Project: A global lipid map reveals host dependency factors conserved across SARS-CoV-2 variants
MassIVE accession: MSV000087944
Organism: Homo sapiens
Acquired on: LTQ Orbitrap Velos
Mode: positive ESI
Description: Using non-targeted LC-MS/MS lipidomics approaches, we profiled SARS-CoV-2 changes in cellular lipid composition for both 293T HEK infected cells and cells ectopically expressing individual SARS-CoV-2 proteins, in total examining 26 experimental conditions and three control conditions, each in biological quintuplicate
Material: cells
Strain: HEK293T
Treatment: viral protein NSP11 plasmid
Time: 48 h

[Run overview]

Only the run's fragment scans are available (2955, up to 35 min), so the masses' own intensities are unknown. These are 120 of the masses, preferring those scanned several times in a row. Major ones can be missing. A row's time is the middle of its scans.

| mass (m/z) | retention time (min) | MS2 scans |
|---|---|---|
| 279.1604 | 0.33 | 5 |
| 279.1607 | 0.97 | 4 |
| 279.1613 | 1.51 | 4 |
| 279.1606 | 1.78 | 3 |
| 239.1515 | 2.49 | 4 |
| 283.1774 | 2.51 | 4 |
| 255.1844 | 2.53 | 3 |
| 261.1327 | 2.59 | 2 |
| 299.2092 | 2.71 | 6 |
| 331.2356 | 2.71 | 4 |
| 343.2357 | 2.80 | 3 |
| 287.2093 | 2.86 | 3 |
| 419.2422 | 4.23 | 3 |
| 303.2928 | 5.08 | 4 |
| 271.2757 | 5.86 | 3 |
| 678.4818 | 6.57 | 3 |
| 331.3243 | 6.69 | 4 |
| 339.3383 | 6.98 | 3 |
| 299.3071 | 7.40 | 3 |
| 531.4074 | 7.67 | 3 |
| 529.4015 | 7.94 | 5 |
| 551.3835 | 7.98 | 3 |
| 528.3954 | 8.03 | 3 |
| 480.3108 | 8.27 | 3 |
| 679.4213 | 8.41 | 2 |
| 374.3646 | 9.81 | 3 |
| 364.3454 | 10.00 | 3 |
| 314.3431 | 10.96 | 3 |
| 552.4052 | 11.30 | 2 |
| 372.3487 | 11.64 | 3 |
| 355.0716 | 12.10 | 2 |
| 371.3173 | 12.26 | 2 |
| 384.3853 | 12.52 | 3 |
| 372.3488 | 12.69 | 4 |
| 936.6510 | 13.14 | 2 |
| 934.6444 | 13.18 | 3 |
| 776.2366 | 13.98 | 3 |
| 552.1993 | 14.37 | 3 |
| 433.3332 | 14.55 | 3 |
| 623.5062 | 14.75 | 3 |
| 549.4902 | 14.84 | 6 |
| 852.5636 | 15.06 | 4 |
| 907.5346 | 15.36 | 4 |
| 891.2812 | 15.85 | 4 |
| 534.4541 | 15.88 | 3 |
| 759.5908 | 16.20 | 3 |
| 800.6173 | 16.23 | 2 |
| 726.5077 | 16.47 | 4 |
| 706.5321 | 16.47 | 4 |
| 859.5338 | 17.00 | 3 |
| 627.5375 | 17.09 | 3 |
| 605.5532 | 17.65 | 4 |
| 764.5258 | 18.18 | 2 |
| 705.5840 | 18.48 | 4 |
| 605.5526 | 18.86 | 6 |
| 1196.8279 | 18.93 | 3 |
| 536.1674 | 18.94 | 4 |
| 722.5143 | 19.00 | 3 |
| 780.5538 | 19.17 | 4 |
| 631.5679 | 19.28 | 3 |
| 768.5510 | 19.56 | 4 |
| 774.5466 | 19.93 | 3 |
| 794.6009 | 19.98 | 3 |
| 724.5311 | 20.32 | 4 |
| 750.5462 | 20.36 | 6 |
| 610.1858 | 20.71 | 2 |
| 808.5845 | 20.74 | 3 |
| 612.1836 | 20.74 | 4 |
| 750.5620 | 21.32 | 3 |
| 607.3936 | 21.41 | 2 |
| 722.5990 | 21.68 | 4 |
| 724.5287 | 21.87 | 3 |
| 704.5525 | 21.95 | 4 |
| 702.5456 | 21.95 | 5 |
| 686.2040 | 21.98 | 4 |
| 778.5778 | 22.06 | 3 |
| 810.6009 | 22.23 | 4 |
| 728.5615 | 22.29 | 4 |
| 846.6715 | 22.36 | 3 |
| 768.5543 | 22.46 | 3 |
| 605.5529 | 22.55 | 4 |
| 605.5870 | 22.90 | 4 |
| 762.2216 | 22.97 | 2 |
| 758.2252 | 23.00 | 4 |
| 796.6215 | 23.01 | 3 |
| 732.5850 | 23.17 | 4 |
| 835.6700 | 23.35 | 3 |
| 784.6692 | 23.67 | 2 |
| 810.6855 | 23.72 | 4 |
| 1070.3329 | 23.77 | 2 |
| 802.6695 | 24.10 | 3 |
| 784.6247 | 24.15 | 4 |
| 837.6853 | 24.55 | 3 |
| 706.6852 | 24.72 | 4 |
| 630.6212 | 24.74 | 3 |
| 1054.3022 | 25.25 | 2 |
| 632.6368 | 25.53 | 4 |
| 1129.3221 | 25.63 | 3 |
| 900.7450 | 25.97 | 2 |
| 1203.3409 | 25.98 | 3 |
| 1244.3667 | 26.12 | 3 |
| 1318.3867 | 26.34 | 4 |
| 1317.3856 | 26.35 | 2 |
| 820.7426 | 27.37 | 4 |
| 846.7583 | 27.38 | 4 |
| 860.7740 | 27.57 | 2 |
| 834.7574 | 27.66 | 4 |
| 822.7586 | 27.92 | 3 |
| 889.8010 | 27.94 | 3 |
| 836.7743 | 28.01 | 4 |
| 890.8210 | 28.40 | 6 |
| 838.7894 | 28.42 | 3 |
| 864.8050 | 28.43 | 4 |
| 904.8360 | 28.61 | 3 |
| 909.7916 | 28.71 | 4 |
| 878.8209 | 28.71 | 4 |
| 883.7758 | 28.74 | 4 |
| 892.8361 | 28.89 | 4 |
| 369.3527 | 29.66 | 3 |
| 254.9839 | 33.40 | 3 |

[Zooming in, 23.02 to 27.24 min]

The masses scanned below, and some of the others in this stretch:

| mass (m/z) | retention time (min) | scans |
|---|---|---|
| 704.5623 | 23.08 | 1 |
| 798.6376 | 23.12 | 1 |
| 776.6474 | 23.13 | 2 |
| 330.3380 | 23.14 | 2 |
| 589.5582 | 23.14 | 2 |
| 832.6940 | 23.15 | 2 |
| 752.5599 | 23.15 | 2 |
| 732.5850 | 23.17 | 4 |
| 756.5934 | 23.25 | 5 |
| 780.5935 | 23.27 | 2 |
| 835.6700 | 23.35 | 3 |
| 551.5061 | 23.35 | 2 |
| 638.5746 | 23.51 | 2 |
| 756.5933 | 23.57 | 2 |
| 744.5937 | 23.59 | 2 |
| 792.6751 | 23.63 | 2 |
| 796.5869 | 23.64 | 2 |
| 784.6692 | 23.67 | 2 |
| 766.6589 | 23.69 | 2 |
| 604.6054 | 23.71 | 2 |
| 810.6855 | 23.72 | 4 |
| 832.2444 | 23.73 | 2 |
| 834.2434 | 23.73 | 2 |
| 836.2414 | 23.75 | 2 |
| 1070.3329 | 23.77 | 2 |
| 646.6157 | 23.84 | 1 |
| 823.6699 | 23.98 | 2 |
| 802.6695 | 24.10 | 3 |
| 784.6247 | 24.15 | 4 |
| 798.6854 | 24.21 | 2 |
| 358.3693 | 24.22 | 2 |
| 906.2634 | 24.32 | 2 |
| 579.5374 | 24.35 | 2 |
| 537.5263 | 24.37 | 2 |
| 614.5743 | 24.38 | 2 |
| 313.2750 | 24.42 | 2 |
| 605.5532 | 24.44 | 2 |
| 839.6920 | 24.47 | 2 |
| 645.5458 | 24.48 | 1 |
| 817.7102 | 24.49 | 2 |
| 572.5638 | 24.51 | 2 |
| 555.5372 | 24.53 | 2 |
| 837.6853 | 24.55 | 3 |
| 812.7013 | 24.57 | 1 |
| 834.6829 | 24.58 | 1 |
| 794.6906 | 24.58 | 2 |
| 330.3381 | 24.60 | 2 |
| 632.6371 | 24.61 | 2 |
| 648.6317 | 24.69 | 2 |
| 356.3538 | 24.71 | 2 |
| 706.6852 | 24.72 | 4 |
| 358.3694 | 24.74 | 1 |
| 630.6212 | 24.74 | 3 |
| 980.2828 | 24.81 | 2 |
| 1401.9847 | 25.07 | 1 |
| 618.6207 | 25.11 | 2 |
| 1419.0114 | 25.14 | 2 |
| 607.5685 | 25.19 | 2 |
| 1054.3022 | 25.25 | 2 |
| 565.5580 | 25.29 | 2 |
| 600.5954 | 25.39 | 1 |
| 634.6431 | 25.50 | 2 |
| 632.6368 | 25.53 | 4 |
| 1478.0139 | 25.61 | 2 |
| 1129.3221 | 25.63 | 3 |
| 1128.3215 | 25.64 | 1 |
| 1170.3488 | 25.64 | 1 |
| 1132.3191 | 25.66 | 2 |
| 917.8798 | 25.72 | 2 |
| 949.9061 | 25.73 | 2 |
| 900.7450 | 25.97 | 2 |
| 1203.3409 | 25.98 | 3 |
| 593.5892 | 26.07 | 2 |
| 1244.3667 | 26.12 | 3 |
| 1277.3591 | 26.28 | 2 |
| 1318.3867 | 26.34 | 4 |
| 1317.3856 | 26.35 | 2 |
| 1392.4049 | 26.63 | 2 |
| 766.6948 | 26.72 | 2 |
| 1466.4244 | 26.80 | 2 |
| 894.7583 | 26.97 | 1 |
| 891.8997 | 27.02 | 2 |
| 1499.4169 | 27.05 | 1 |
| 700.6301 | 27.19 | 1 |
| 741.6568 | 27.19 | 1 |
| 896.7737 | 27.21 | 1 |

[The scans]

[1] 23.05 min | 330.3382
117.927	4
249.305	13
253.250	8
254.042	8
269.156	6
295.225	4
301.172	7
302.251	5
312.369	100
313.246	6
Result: Tentative composition C20H44NO2+. Much of the strong signal is not assigned to this ion.

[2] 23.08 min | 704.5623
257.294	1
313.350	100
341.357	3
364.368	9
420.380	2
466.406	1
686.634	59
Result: Tentative composition C39H79NO7P+. A better scan would help confirm this. Much of the strong signal is not assigned to this ion.

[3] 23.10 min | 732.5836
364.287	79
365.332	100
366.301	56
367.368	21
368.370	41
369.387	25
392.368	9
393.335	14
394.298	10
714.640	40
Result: Tentative composition C41H81NO7P+. What was isolated is the M+2 isotope of that ion.

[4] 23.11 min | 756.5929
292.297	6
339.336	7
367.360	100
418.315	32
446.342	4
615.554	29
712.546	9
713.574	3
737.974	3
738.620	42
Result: Tentative composition C43H83NO7P+.
Peaks: 367.360 C24H47O2+ | 446.342 C24H49NO4P+

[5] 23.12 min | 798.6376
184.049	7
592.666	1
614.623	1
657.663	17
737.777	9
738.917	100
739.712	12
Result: Tentative composition C46H89NO7P+. A better scan would help confirm this. Much of the strong signal is not assigned to this ion.

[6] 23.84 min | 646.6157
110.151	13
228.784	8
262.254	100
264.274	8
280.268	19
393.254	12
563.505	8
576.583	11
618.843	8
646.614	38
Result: [M+H]+ of Cer 42:3;O2, C42H79NO3.
Peaks: 262.254 C18H32N+ | 646.614 C42H80NO3+ precursor

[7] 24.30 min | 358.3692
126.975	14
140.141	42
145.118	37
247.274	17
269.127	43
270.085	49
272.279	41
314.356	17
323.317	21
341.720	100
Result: Tentative composition C22H48NO2+. A better scan would help confirm this.

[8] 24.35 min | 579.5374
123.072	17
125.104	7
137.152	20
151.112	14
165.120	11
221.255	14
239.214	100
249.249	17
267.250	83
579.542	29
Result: Composition C37H71O4+; not identified further. A better scan would help confirm this. Much of the strong signal is not assigned to this ion.

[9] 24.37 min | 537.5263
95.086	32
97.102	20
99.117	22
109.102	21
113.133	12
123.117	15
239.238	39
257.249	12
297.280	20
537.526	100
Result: Tentative formulas, best first: C35H69O3+, score 0.87. The first would be C35H68O3 as [M+H]+. Assuming C35H69O3+: fragment formulas: 297.280 C19H37O2+, 257.249 C16H33O2+, 239.238 C16H31O+, 123.117 C9H15+, 113.133 C8H17+, 109.102 C8H13+, 99.117 C7H15+, 97.102 C7H13+, 95.086 C7H11+. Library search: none.

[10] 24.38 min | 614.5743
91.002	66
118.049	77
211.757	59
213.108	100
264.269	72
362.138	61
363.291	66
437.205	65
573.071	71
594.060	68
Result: Tentative composition C37H76NO5+.

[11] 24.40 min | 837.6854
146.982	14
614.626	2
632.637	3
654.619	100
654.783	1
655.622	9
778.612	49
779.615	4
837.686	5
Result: Likely the lipid SM 42:1;O2 (C47H95N2O6P, [M+Na]+).
Peaks: 146.982 C2H5NaO4P+ | 778.612 C44H86NNaO6P+ loss of C3H9N | 837.686 C47H95N2NaO6P+ precursor

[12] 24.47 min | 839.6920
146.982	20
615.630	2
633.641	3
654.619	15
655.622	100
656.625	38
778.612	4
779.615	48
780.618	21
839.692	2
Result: Tentative composition C47H95N2NaO6P+. What was isolated is the M+2 isotope of that ion.

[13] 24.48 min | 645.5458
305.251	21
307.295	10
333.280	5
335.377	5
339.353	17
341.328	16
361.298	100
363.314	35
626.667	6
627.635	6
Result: Tentative composition C39H74NaO5+. This ion alone may not settle the call.
Peaks: 333.280 C22H37O2+ | 361.298 C20H41O5+

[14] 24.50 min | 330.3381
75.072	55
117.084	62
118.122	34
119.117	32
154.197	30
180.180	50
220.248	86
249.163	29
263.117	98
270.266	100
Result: Tentative composition C20H44NO2+. Much of the strong signal is not assigned to this ion.

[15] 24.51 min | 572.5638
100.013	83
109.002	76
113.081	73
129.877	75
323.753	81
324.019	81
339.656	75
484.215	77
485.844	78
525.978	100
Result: Tentative composition C35H74NO4+. A better scan would help confirm this.

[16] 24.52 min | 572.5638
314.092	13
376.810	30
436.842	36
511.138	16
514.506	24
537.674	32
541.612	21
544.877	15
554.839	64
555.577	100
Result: Likely inorganic or metal-containing ion.

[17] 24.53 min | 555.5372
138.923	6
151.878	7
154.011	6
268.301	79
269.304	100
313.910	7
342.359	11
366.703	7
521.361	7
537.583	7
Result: Tentative composition C35H71O4+. This ion alone may not settle the call. Much of the strong signal is not assigned to this ion.

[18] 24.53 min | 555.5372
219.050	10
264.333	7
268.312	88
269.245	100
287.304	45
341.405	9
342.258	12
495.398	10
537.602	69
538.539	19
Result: Tentative composition C35H71O4+. This ion alone may not settle the call.

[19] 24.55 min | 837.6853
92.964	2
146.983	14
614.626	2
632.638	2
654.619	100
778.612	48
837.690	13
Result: Likely the lipid SM 42:1;O2 (C47H95N2O6P, [M+Na]+).
Peaks: 146.983 C2H5NaO4P+ | 778.612 C44H86NNaO6P+ loss of C3H9N | 837.690 C47H95N2NaO6P+ precursor

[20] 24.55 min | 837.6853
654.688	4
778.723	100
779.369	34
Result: Composition C47H95N2NaO6P+; not identified further. A better scan would help confirm this. Much of the strong signal is not assigned to this ion.

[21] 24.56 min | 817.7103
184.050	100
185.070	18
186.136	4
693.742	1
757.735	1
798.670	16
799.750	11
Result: Tentative composition C47H96N2O6P+. What was isolated is the M+2 isotope of that ion.

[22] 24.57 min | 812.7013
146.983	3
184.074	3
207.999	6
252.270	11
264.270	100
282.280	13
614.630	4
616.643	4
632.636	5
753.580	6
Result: hexosylceramide; HexCer 18:1;O2/24:0; C48H93NO8; [M+H]+. Double-bond positions are not determined.
Peaks: 252.270 C17H34N+ | 264.270 C18H34N+ | 282.280 C18H36NO+ | 632.636 C42H82NO2+

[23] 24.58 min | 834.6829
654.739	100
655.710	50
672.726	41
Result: Elutes with scan 22, and the two masses fit one molecule, C48H93NO8, as [M+H]+ there and [M+Na]+ here. So this ion is probably C48H93NNaO8+.

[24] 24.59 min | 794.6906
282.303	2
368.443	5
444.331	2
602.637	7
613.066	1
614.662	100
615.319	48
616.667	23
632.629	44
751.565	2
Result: A weak lead: HexCer 42:1;O2, C48H93NO8, [M+H-H2O]+.
Peaks: 614.662 C43H84N+ | 632.629 C46H80+•

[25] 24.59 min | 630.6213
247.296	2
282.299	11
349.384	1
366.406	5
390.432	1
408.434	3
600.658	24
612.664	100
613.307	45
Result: Likely inorganic or metal-containing ion.

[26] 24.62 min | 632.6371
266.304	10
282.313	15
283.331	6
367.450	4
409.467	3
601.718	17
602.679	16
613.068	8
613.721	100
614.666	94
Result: Composition C42H82NO2+; not identified further. A better scan would help confirm this. Much of the strong signal is not assigned to this ion.

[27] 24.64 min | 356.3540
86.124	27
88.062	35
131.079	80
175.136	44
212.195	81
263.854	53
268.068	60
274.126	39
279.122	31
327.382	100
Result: Composition C22H46NO2+; not identified further. Much of the strong signal is not assigned to this ion.

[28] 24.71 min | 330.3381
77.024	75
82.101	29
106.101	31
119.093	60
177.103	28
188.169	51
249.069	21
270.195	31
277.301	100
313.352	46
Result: Tentative composition C20H44NO2+. Much of the strong signal is not assigned to this ion.

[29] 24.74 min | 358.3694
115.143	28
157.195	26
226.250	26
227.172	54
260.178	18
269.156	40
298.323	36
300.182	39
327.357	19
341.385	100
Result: Tentative composition C22H48NO2+. Much of the strong signal is not assigned to this ion.

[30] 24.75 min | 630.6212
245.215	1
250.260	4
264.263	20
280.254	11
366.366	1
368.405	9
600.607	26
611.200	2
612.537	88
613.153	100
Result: Composition C42H80NO2+; not identified further. A better scan would help confirm this. Much of the strong signal is not assigned to this ion.

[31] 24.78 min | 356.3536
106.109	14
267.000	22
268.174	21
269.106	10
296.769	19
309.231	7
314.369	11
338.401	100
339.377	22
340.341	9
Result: Composition C22H46NO2+; not identified further. Much of the strong signal is not assigned to this ion.

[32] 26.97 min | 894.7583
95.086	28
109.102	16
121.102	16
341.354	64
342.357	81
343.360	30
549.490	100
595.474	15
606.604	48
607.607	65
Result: Composition C57H100NO6+; not identified further. Likely class: Glycerolipids.
Peaks: 95.086 C7H11+ | 109.102 C8H13+ | 121.102 C9H13+ | 549.490 C35H65O4+ | 595.474 C39H63O4+

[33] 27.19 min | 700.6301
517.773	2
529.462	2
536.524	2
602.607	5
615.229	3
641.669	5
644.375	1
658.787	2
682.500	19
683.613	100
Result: Tentative composition C42H86NO4S+. A better scan would help confirm this.

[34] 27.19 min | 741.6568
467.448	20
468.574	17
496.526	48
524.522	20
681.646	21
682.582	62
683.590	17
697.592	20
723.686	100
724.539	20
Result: Tentative composition C44H89N2O4S+. This ion alone may not settle the call.

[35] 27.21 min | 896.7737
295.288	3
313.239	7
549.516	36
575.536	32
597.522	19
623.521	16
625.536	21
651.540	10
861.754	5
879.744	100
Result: Composition C57H102NO6+; not identified further.

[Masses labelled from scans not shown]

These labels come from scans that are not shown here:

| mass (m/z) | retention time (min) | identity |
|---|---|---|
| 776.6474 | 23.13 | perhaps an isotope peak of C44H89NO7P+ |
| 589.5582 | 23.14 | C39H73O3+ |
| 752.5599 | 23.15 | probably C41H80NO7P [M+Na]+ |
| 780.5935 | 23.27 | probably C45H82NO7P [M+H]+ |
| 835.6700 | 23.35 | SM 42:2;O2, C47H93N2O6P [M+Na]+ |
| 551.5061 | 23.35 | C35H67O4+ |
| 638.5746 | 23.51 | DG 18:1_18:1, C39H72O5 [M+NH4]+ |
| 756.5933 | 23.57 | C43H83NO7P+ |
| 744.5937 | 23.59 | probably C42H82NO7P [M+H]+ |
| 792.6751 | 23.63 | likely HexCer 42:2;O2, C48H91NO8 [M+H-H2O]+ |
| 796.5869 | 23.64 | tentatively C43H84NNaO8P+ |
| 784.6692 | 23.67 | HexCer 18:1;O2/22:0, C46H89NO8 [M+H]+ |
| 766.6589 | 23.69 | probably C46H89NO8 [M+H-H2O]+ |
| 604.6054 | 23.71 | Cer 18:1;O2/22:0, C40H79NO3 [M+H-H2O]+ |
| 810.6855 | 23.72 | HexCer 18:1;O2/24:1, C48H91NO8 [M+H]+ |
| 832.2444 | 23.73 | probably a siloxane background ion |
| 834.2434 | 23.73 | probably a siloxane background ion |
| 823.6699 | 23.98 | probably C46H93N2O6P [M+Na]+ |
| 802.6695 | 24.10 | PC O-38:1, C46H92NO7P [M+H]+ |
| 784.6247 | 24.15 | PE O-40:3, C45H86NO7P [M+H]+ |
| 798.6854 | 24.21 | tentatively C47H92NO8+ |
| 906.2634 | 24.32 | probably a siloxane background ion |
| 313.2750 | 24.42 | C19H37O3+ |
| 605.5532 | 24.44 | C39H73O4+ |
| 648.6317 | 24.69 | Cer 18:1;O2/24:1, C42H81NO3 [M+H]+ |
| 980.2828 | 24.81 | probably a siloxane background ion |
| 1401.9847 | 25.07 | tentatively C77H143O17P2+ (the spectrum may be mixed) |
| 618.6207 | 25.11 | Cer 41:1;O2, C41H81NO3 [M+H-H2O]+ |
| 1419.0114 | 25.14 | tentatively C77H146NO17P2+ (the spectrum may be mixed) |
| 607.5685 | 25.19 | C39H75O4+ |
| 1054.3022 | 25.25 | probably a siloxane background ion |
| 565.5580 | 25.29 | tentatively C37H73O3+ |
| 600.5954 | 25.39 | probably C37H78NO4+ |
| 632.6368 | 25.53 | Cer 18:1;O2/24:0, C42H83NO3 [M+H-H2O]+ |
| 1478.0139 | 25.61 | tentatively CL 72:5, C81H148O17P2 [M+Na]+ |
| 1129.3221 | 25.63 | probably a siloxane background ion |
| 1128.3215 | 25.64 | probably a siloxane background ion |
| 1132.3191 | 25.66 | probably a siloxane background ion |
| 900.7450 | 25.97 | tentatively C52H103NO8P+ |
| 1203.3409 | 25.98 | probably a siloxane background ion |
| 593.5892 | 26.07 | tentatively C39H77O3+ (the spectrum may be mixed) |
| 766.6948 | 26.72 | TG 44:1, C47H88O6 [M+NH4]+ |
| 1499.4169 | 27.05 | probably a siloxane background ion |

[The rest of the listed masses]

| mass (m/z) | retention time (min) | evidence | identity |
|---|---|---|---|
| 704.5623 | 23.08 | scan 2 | tentatively C39H79NO7P+ (the spectrum may be mixed) |
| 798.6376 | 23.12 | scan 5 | tentatively C46H89NO7P+ (the spectrum may be mixed) |
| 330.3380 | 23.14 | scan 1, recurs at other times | tentatively C20H44NO2+ (the spectrum may be mixed) (perhaps background, or a peak's tail) |
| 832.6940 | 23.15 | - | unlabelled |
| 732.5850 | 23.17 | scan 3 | perhaps an isotope peak of C41H81NO7P+ |
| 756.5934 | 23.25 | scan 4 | tentatively C43H83NO7P+ |
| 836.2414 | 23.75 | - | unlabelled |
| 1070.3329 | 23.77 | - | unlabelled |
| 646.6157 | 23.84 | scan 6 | Cer 42:3;O2, C42H79NO3 [M+H]+ |
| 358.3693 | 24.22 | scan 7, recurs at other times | tentatively C22H48NO2+ (perhaps background, or a peak's tail) |
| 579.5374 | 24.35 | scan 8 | probably C37H71O4+ (the spectrum may be mixed) |
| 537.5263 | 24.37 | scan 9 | unlabelled |
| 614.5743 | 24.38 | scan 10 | tentatively C37H76NO5+ |
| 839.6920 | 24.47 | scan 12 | perhaps an isotope peak of C47H95N2NaO6P+ |
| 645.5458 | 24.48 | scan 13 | tentatively C39H74NaO5+ |
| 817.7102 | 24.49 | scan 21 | perhaps an isotope peak of C47H96N2O6P+ |
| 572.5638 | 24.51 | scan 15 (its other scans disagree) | tentatively C35H74NO4+ |
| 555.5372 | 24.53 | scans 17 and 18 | tentatively C35H71O4+ (the spectrum may be mixed) |
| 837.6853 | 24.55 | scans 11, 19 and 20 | likely SM 42:1;O2, C47H95N2O6P [M+Na]+ |
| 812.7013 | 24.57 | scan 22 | HexCer 18:1;O2/24:0, C48H93NO8 [M+H]+ |
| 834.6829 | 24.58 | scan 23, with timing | probably [M+Na]+ of the molecule that gives 812.7013 (HexCer 18:1;O2/24:0) |
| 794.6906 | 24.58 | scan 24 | tentatively HexCer 42:1;O2, C48H93NO8 [M+H-H2O]+ |
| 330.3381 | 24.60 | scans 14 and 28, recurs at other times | tentatively C20H44NO2+ (the spectrum may be mixed) (perhaps background, or a peak's tail) |
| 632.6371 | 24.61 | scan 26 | probably C42H82NO2+ (the spectrum may be mixed) |
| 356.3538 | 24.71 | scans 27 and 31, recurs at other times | probably C22H46NO2+ (the spectrum may be mixed) (perhaps background, or a peak's tail) |
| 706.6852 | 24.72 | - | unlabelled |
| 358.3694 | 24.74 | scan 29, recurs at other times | tentatively C22H48NO2+ (the spectrum may be mixed) (perhaps background, or a peak's tail) |
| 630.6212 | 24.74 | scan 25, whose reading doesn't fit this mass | unlabelled |
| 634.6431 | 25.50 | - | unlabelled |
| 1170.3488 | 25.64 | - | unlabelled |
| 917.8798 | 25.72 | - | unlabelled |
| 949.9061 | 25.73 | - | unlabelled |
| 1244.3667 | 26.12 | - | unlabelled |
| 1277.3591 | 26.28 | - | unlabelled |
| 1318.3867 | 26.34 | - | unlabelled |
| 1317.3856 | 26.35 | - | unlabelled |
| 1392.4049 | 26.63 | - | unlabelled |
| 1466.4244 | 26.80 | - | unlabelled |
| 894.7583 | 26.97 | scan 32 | C57H100NO6+ |
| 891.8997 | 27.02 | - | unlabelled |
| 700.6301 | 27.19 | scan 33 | tentatively C42H86NO4S+ |
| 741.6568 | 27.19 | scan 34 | tentatively C44H89N2O4S+ |
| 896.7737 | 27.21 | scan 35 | probably C57H102NO6+ |

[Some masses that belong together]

- At 24.57 min, 2 masses probably come from one molecule, HexCer 18:1;O2/24:0 (C48H93NO8): 812.7013 [M+H]+ and 834.6829 [M+Na]+.